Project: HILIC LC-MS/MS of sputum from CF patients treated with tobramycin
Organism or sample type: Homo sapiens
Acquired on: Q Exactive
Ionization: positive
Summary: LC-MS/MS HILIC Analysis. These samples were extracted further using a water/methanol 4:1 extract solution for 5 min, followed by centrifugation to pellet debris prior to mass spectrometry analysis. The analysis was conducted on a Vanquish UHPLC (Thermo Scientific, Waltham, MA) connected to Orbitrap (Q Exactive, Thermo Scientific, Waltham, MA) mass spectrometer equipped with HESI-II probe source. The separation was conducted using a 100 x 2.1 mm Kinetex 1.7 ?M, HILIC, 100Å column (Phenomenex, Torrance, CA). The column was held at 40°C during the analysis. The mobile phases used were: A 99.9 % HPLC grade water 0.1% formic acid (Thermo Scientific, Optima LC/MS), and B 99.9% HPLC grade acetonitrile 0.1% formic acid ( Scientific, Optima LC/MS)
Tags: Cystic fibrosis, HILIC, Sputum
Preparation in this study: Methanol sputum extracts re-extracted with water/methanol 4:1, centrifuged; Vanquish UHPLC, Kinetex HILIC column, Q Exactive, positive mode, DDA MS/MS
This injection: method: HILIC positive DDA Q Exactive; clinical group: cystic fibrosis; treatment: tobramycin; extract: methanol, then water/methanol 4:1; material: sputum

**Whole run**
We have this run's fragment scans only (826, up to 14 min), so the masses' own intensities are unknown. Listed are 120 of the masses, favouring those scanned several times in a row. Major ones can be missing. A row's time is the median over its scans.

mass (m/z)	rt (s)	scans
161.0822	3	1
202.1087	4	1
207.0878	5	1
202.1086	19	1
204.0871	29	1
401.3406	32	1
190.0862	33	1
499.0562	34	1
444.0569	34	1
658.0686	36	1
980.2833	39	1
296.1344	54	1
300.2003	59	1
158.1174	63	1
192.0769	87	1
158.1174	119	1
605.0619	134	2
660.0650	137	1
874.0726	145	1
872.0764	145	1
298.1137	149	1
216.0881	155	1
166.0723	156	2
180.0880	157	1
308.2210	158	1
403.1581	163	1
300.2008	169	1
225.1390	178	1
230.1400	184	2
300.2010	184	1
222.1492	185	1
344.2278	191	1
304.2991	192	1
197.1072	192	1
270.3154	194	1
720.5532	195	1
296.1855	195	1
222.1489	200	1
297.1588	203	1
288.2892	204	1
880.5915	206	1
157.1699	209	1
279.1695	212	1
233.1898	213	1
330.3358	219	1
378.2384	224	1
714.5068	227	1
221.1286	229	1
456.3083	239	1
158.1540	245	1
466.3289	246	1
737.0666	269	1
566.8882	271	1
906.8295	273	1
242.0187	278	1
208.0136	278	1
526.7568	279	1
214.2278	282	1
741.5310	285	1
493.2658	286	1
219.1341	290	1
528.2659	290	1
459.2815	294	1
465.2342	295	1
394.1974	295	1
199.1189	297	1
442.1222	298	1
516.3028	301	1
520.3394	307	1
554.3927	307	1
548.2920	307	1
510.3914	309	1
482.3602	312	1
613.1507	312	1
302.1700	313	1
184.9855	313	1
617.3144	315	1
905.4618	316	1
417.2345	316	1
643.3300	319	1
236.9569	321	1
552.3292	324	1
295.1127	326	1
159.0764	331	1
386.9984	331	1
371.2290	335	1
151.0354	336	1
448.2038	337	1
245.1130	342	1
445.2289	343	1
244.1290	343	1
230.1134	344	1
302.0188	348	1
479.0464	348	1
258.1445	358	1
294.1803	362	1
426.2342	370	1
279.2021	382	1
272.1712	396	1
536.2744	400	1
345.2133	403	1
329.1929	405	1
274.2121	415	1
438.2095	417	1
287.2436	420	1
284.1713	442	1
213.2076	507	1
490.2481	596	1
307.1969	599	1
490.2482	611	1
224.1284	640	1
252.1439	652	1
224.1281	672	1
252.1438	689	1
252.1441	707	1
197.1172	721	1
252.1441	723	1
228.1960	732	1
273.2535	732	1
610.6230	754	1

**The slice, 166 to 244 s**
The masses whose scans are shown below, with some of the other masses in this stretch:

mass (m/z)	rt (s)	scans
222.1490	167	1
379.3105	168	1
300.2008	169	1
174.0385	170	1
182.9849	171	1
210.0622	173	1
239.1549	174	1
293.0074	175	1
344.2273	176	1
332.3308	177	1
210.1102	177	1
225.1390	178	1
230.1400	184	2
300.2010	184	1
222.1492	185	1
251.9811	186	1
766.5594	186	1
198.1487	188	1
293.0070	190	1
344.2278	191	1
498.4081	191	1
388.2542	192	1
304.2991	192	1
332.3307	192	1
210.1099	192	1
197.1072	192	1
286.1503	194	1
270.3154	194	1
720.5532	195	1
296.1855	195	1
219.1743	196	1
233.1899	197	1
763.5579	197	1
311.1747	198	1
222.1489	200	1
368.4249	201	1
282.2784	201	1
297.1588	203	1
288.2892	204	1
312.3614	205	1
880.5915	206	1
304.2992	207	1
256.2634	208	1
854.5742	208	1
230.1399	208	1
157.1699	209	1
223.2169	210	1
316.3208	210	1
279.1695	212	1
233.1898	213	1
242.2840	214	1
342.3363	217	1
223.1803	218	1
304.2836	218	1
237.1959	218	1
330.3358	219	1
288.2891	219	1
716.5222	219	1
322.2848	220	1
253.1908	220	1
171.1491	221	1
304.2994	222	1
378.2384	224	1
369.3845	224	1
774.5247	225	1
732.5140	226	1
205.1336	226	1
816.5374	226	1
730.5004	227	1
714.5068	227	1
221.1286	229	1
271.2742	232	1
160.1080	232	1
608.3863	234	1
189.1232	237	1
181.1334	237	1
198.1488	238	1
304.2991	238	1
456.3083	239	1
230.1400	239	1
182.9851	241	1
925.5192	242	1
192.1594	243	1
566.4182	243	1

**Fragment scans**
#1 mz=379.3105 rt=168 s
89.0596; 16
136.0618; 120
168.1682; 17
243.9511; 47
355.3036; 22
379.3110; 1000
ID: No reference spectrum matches. No formula scored well. Small ions: 136.0618 C5H6N5+, 89.0596 C4H9O2+.

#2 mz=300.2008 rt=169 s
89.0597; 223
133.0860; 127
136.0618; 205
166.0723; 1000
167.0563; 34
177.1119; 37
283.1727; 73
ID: Composition C12H30NO7+; not identified further. Some main peaks are unassigned, so the spectrum may be mixed.

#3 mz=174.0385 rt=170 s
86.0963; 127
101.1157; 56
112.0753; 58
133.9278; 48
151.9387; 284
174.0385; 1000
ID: Reads as inorganic or metal-containing ion. This scan alone may not settle the call. Confidence 0.78.

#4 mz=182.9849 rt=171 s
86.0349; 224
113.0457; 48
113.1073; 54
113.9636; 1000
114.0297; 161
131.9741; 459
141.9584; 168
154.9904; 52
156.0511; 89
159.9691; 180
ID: Reads as inorganic or metal-containing ion. Confidence 0.80.

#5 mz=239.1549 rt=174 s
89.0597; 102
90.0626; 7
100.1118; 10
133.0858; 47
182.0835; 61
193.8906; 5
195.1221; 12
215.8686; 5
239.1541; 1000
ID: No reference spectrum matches. No formula scored well. Small ions: 100.1118 C6H14N+.

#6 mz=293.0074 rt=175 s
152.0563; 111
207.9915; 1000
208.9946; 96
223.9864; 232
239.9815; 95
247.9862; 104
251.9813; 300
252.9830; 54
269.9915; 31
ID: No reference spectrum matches. Candidate ion formulas, none certain: C8H9N2O8S+, score 0.49. Losses from the precursor: CH3NO to 247.9862.

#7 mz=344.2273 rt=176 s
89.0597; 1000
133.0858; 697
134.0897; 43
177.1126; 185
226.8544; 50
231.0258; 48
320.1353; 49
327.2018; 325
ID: [M+NH4]+ of C14H30O8; best candidate, uncertain: heptaethylene glycol, OCCOCCOCCOCCOCCOCCOCCO. Confidence 0.66. Class: Organooxygen compounds.
Chance of each structure for C14H30O8 [M+NH4]+:
  heptaethylene glycol, OCCOCCOCCOCCOCCOCCOCCO (0.66)
  none of these (0.34)
Assigned peaks:
  89.0597: C4H9O2+
  133.0858: C6H13O3+
  177.1126: C8H17O4+
  327.2018: C14H31O8+

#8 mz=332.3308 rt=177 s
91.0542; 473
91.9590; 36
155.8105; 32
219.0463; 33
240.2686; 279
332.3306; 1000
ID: [M]+ of C23H42N; a weak lead is Benzyl-dimethyl-tetradecylammonium, CCCCCCCCCCCCCC[N+](C)(C)Cc1ccccc1 or something close to it. Confidence 0.63. Class: Benzene and substituted derivatives.
Assigned peaks:
  91.0542: C7H7+
  240.2686: C16H34N+
  332.3306: C23H42N+ precursor

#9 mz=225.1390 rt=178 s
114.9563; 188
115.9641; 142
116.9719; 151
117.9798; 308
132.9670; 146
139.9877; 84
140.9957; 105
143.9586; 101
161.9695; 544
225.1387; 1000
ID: Reads as inorganic or metal-containing ion. Confidence 0.80.

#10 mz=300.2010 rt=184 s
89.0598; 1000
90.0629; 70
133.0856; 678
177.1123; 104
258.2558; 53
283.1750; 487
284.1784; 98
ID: [M+NH4]+ of C12H26O7, probably Hexaethylene glycol, OCCOCCOCCOCCOCCOCCO. Confidence 0.72. Class: Organooxygen compounds.
Chance of each structure for C12H26O7 [M+NH4]+:
  Hexaethylene glycol, OCCOCCOCCOCCOCCOCCO (0.72)
  none of these (0.28)
Assigned peaks:
  89.0598: C4H9O2+ (piece *CCOCCO)
  133.0856: C6H13O3+ (piece *CCOCCOCCO)
  283.1750: C12H27O7+

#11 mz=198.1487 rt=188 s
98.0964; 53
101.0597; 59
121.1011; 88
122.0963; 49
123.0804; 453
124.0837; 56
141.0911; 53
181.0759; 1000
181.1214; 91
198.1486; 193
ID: Best ion formula, uncertain: C11H20NO2+. This spectrum alone may not be enough to confirm it. Some main peaks are unassigned, so the spectrum may be mixed.

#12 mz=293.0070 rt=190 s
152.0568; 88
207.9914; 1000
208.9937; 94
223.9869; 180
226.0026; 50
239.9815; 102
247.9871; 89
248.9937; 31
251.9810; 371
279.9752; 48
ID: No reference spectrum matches. Candidate ion formulas, none certain: C8H9N2O8S+, score 0.22.

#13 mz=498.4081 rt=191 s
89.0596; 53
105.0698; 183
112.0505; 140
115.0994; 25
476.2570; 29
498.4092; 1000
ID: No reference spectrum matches. No formula scored well. Small ions: 112.0505 C4H6N3O+, 105.0698 C8H9+, 89.0596 C4H9O2+.

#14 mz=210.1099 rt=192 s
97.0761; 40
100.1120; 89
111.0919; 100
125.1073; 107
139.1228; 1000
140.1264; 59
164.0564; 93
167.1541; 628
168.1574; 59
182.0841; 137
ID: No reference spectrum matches. No formula scored well. Small ions: 164.0564 C6H6N5O+, 100.1120 C6H14N+.

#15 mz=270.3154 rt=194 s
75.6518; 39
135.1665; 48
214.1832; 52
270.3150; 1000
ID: Best ion formula, uncertain: C18H40N+. This scan alone may not settle the call.

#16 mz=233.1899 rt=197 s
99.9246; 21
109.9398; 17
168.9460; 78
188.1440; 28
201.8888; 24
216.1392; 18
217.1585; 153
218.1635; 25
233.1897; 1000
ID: Best ion formula, uncertain: C16H25O+. This scan alone may not settle the call.

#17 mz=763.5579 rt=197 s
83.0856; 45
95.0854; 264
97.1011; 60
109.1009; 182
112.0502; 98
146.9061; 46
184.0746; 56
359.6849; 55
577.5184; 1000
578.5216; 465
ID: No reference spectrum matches. No formula scored well. Small ions: 112.0502 C4H6N3O+, 109.1009 C8H13+, 97.1011 C7H13+, 95.0854 C7H11+.

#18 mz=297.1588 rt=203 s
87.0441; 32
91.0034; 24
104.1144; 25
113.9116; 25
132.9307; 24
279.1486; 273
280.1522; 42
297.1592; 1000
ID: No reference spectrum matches. Candidate ion formulas, none certain: C18H21N2O2+, score 0.72. If right, neutral C18H20N2O2, [M+H]+. If C18H21N2O2+: assigned product ions: 279.1486 C18H19N2O+, 87.0441 C4H7O2+. Losses from the precursor: H2O to 279.1486.

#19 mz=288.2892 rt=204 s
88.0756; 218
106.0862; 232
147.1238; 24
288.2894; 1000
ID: Composition C17H38NO2+; not identified further. Confidence 1.00.
Assigned peaks:
  88.0756: C4H10NO+
  106.0862: C4H12NO2+
  288.2894: C17H38NO2+ precursor

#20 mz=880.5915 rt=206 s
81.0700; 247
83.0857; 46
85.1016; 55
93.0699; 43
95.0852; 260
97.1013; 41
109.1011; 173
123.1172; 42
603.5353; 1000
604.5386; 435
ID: Fragments are those of a phosphatidylinositol. Mass fits PI 36:2, C45H83O13P, as [M+NH4]+. Sum composition; the individual chains are not resolved.
Assigned peaks:
  81.0700: C6H9+
  83.0857: C6H11+
  85.1016: C6H13+
  93.0699: C7H9+
  95.0852: C7H11+
  97.1013: C7H13+
  109.1011: C8H13+
  123.1172: C9H15+
  603.5353: C39H71O4+

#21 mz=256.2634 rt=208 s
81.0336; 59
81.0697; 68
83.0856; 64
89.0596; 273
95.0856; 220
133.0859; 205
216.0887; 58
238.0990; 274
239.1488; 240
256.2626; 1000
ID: Best ion formula, uncertain: C16H34NO+. Another ion of the same compound would help confirm this.

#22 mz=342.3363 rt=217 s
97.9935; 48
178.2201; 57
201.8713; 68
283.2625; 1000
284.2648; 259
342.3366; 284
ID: Composition C21H44NO2+; not identified further. Confidence 0.98. Class: Organonitrogen compounds.
Assigned peaks:
  283.2625: C18H35O2+
  342.3366: C21H44NO2+ precursor

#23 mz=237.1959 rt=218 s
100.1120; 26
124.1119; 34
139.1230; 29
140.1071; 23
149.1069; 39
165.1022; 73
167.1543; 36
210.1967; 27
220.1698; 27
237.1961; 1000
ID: Best ion formula, uncertain: C14H25N2O+. Confidence 0.55.
Assigned peaks:
  100.1120: C6H14N+
  124.1119: C8H14N+
  139.1230: C8H15N2+
  140.1071: C8H14NO+
  149.1069: C9H13N2+
  165.1022: C9H13N2O+
  167.1543: C10H19N2+
  220.1698: C14H22NO+
  237.1961: C14H25N2O+ precursor

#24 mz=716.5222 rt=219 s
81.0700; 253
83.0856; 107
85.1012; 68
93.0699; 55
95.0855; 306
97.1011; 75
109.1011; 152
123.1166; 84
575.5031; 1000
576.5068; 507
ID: Lipid: PE 34:2 (C39H74NO8P, [M+H]+).
Assigned peaks:
  81.0700: C6H9+
  83.0856: C6H11+
  85.1012: C6H13+
  93.0699: C7H9+
  95.0855: C7H11+
  97.1011: C7H13+
  109.1011: C8H13+
  123.1166: C9H15+
  575.5031: C37H67O4+

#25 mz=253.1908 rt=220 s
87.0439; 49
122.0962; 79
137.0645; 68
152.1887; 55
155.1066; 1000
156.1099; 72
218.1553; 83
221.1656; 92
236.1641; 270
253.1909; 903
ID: Best ion formula, uncertain: C14H25N2O2+. Confidence 0.85.
Assigned peaks:
  87.0439: C4H7O2+
  122.0962: C8H12N+
  155.1066: C9H15O2+
  221.1656: C13H21N2O+
  236.1641: C14H22NO2+
  253.1909: C14H25N2O2+ precursor

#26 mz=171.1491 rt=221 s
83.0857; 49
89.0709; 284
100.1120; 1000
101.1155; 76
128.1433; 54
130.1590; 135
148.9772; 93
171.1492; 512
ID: Ion C9H19N2O+, likely [M+H]+ of C9H18N2O; structure open. Confidence 0.84.
Chance of each structure for C9H18N2O [M+H]+:
  2-amino-N-cyclohexylpropanamide, CC(N)C(=O)NC1CCCCC1 (0.11)
  1-Cyclohexyl-3-ethylurea, CCNC(=O)NC1CCCCC1 (0.11)
  none of these (0.78)
Assigned peaks:
  83.0857: C6H11+
  89.0709: C3H9N2O+
  100.1120: C6H14N+
  128.1433: C8H18N+
  171.1492: C9H19N2O+ precursor

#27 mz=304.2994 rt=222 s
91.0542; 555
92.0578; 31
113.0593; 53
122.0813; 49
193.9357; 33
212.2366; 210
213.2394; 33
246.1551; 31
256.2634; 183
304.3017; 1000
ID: Composition C21H38N+; not identified further. Confidence 0.98. Class: Benzene and substituted derivatives. This scan alone may not settle the call.
Assigned peaks:
  91.0542: C7H7+
  212.2366: C14H30N+
  304.3017: C21H38N+ precursor

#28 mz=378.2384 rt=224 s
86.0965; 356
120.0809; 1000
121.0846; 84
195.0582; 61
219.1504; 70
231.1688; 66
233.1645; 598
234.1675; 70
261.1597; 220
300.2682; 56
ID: [M+H]+ of C20H31N3O4; a weak lead is Ile-Phe-Val, CCC(C)C(N)C(=O)NC(Cc1ccccc1)C(=O)NC(C(=O)O)C(C)C or something close to it. Confidence 0.53.
Assigned peaks:
  86.0965: C5H12N+
  120.0809: C8H10N+
  233.1645: C14H21N2O+
  261.1597: C15H21N2O2+

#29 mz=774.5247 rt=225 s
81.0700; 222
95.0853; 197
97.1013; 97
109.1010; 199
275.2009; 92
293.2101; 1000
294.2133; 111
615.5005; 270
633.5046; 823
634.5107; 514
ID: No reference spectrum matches. No formula scored well. Losses from the precursor: C2H8NO4P to 633.5046. Small ions: 109.1010 C8H13+, 97.1013 C7H13+, 95.0853 C7H11+, 81.0700 C6H9+.

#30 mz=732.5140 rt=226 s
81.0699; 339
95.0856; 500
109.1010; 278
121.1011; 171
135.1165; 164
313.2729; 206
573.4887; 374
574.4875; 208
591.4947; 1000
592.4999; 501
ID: Best ion formula, uncertain: C39H75NO9P+. Another ion of the same compound would help confirm this. Confidence 0.87.
Assigned peaks:
  81.0699: C6H9+
  95.0856: C7H11+
  109.1010: C8H13+
  121.1011: C9H13+
  135.1165: C10H15+
  313.2729: C19H37O3+
  573.4887: C37H65O4+

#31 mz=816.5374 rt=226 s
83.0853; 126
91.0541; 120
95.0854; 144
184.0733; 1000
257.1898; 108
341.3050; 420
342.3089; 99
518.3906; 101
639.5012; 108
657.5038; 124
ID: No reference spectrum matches. No formula scored well. Small ions: 95.0854 C7H11+, 91.0541 C7H7+, 83.0853 C6H11+.

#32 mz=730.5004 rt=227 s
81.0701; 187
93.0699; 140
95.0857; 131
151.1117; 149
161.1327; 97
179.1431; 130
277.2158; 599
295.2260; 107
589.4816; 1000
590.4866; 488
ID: Best ion formula, uncertain: C39H73NO9P+. Confidence 0.86. Class: Glycerophospholipids.
Assigned peaks:
  81.0701: C6H9+
  93.0699: C7H9+
  95.0857: C7H11+
  151.1117: C10H15O+
  161.1327: C12H17+
  179.1431: C12H19O+
  277.2158: C18H29O2+
  295.2260: C18H31O3+
  589.4816: C37H65O5+

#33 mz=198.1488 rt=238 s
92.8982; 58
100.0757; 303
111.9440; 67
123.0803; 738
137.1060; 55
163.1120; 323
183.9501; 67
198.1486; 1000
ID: Ion C11H20NO2+, likely [M+H]+ of C11H19NO2; structure open. Confidence 0.72.
Assigned peaks:
  100.0757: C5H10NO+
  123.0803: C8H11O+
  163.1120: C11H15O+
  198.1486: C11H20NO2+ precursor

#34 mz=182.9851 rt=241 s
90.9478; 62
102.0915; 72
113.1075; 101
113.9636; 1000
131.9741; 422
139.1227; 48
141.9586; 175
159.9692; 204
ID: Reads as inorganic or metal-containing ion. Confidence 0.80.

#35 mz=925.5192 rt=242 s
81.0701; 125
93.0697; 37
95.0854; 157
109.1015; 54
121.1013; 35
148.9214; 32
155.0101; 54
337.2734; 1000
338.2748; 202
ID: Likely DLCL 36:4, CCCCCC=CC=CCCCCCCCCC(=O)OCC(O)COP(=O)(O)OCC(O)COP(=O)(O)OCC(O)COC(=O)CCCCCCCCC=CC=CCCCCC or a close isomer (C45H82O15P2, [M+H]+). Confidence 0.71. Class: Glycerophospholipids.
Chance of each structure for C45H82O15P2 [M+H]+:
  DLCL 36:4, CCCCCC=CC=CCCCCCCCCC(=O)OCC(O)COP(=O)(O)OCC(O)COP(=O)(O)OCC(O)COC(=O)CCCCCCCCC=CC=CCCCCC (0.38)
  none of these (0.62)
Assigned peaks:
  81.0701: C6H9+
  95.0854: C7H11+
  109.1015: C8H13+
  155.0101: C3H8O5P+
  337.2734: C21H37O3+

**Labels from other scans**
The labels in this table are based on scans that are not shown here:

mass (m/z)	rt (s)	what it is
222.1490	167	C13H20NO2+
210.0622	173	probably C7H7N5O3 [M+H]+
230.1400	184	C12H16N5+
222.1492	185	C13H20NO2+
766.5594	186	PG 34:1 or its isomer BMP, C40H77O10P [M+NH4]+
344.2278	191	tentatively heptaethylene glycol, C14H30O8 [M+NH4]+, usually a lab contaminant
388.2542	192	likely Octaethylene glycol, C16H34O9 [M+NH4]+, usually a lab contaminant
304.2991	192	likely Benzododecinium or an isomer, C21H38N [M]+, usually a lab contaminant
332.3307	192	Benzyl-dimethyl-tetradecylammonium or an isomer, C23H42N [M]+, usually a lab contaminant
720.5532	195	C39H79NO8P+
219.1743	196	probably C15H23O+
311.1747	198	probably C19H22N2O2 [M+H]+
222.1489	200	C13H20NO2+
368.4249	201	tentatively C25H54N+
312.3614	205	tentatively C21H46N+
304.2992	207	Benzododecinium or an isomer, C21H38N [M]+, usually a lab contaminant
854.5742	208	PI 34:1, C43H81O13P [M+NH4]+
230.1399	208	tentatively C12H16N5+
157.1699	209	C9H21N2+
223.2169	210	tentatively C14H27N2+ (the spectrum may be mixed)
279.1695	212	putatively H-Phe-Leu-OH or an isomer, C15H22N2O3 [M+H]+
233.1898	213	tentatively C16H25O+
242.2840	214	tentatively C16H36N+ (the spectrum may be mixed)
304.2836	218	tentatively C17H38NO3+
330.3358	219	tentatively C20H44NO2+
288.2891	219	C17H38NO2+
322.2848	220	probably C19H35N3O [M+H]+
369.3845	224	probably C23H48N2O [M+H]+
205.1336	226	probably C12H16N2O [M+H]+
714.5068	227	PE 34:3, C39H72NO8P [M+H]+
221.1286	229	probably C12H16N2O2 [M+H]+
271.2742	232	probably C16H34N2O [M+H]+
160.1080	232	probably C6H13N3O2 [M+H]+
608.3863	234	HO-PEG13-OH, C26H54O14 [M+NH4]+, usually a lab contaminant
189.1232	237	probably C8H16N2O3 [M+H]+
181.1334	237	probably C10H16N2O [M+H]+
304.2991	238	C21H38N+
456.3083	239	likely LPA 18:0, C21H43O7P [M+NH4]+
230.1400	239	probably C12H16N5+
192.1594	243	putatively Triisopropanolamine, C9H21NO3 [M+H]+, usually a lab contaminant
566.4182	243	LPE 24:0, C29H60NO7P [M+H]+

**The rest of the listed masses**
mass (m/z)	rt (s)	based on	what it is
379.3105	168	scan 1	no label
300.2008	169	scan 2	probably C12H30NO7+ (the spectrum may be mixed), in a PEG-type series, so probably a contaminant
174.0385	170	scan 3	probably an inorganic or metal-containing ion
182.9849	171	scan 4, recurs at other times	probably an inorganic or metal-containing ion (perhaps background, or a peak's tail)
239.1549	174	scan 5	no label
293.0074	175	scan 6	no label
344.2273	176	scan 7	tentatively heptaethylene glycol, C14H30O8 [M+NH4]+, usually a lab contaminant
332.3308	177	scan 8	tentatively Benzyl-dimethyl-tetradecylammonium or an isomer, C23H42N [M]+, usually a lab contaminant
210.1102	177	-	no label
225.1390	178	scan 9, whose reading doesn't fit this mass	no label
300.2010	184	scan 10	likely Hexaethylene glycol, C12H26O7 [M+NH4]+, usually a lab contaminant
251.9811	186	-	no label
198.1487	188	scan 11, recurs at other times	tentatively C11H20NO2+ (the spectrum may be mixed) (perhaps background, or a peak's tail)
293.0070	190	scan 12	no label
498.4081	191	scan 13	no label
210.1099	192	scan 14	no label
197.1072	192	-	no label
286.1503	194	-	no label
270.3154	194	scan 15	tentatively C18H40N+
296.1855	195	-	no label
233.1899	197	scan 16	tentatively C16H25O+
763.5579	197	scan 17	no label
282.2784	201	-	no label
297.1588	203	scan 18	no label
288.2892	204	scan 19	C17H38NO2+
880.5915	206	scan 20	PI 36:2, C45H83O13P [M+NH4]+
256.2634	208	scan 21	tentatively C16H34NO+
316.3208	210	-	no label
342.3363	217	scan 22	C21H44NO2+
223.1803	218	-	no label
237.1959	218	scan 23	tentatively C14H25N2O+
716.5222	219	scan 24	PE 34:2, C39H74NO8P [M+H]+
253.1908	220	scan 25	tentatively C14H25N2O2+
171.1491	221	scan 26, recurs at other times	probably C9H18N2O [M+H]+ (perhaps background, or a peak's tail)
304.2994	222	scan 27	probably C21H38N+
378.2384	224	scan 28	tentatively Ile-Phe-Val or an isomer, C20H31N3O4 [M+H]+
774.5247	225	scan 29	no label
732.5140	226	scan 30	tentatively C39H75NO9P+
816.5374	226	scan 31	no label
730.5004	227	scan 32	tentatively C39H73NO9P+
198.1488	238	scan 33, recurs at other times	probably C11H19NO2 [M+H]+ (perhaps background, or a peak's tail)
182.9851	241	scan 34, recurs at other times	probably an inorganic or metal-containing ion (perhaps background, or a peak's tail)
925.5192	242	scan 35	likely DLCL 36:4 or an isomer, C45H82O15P2 [M+H]+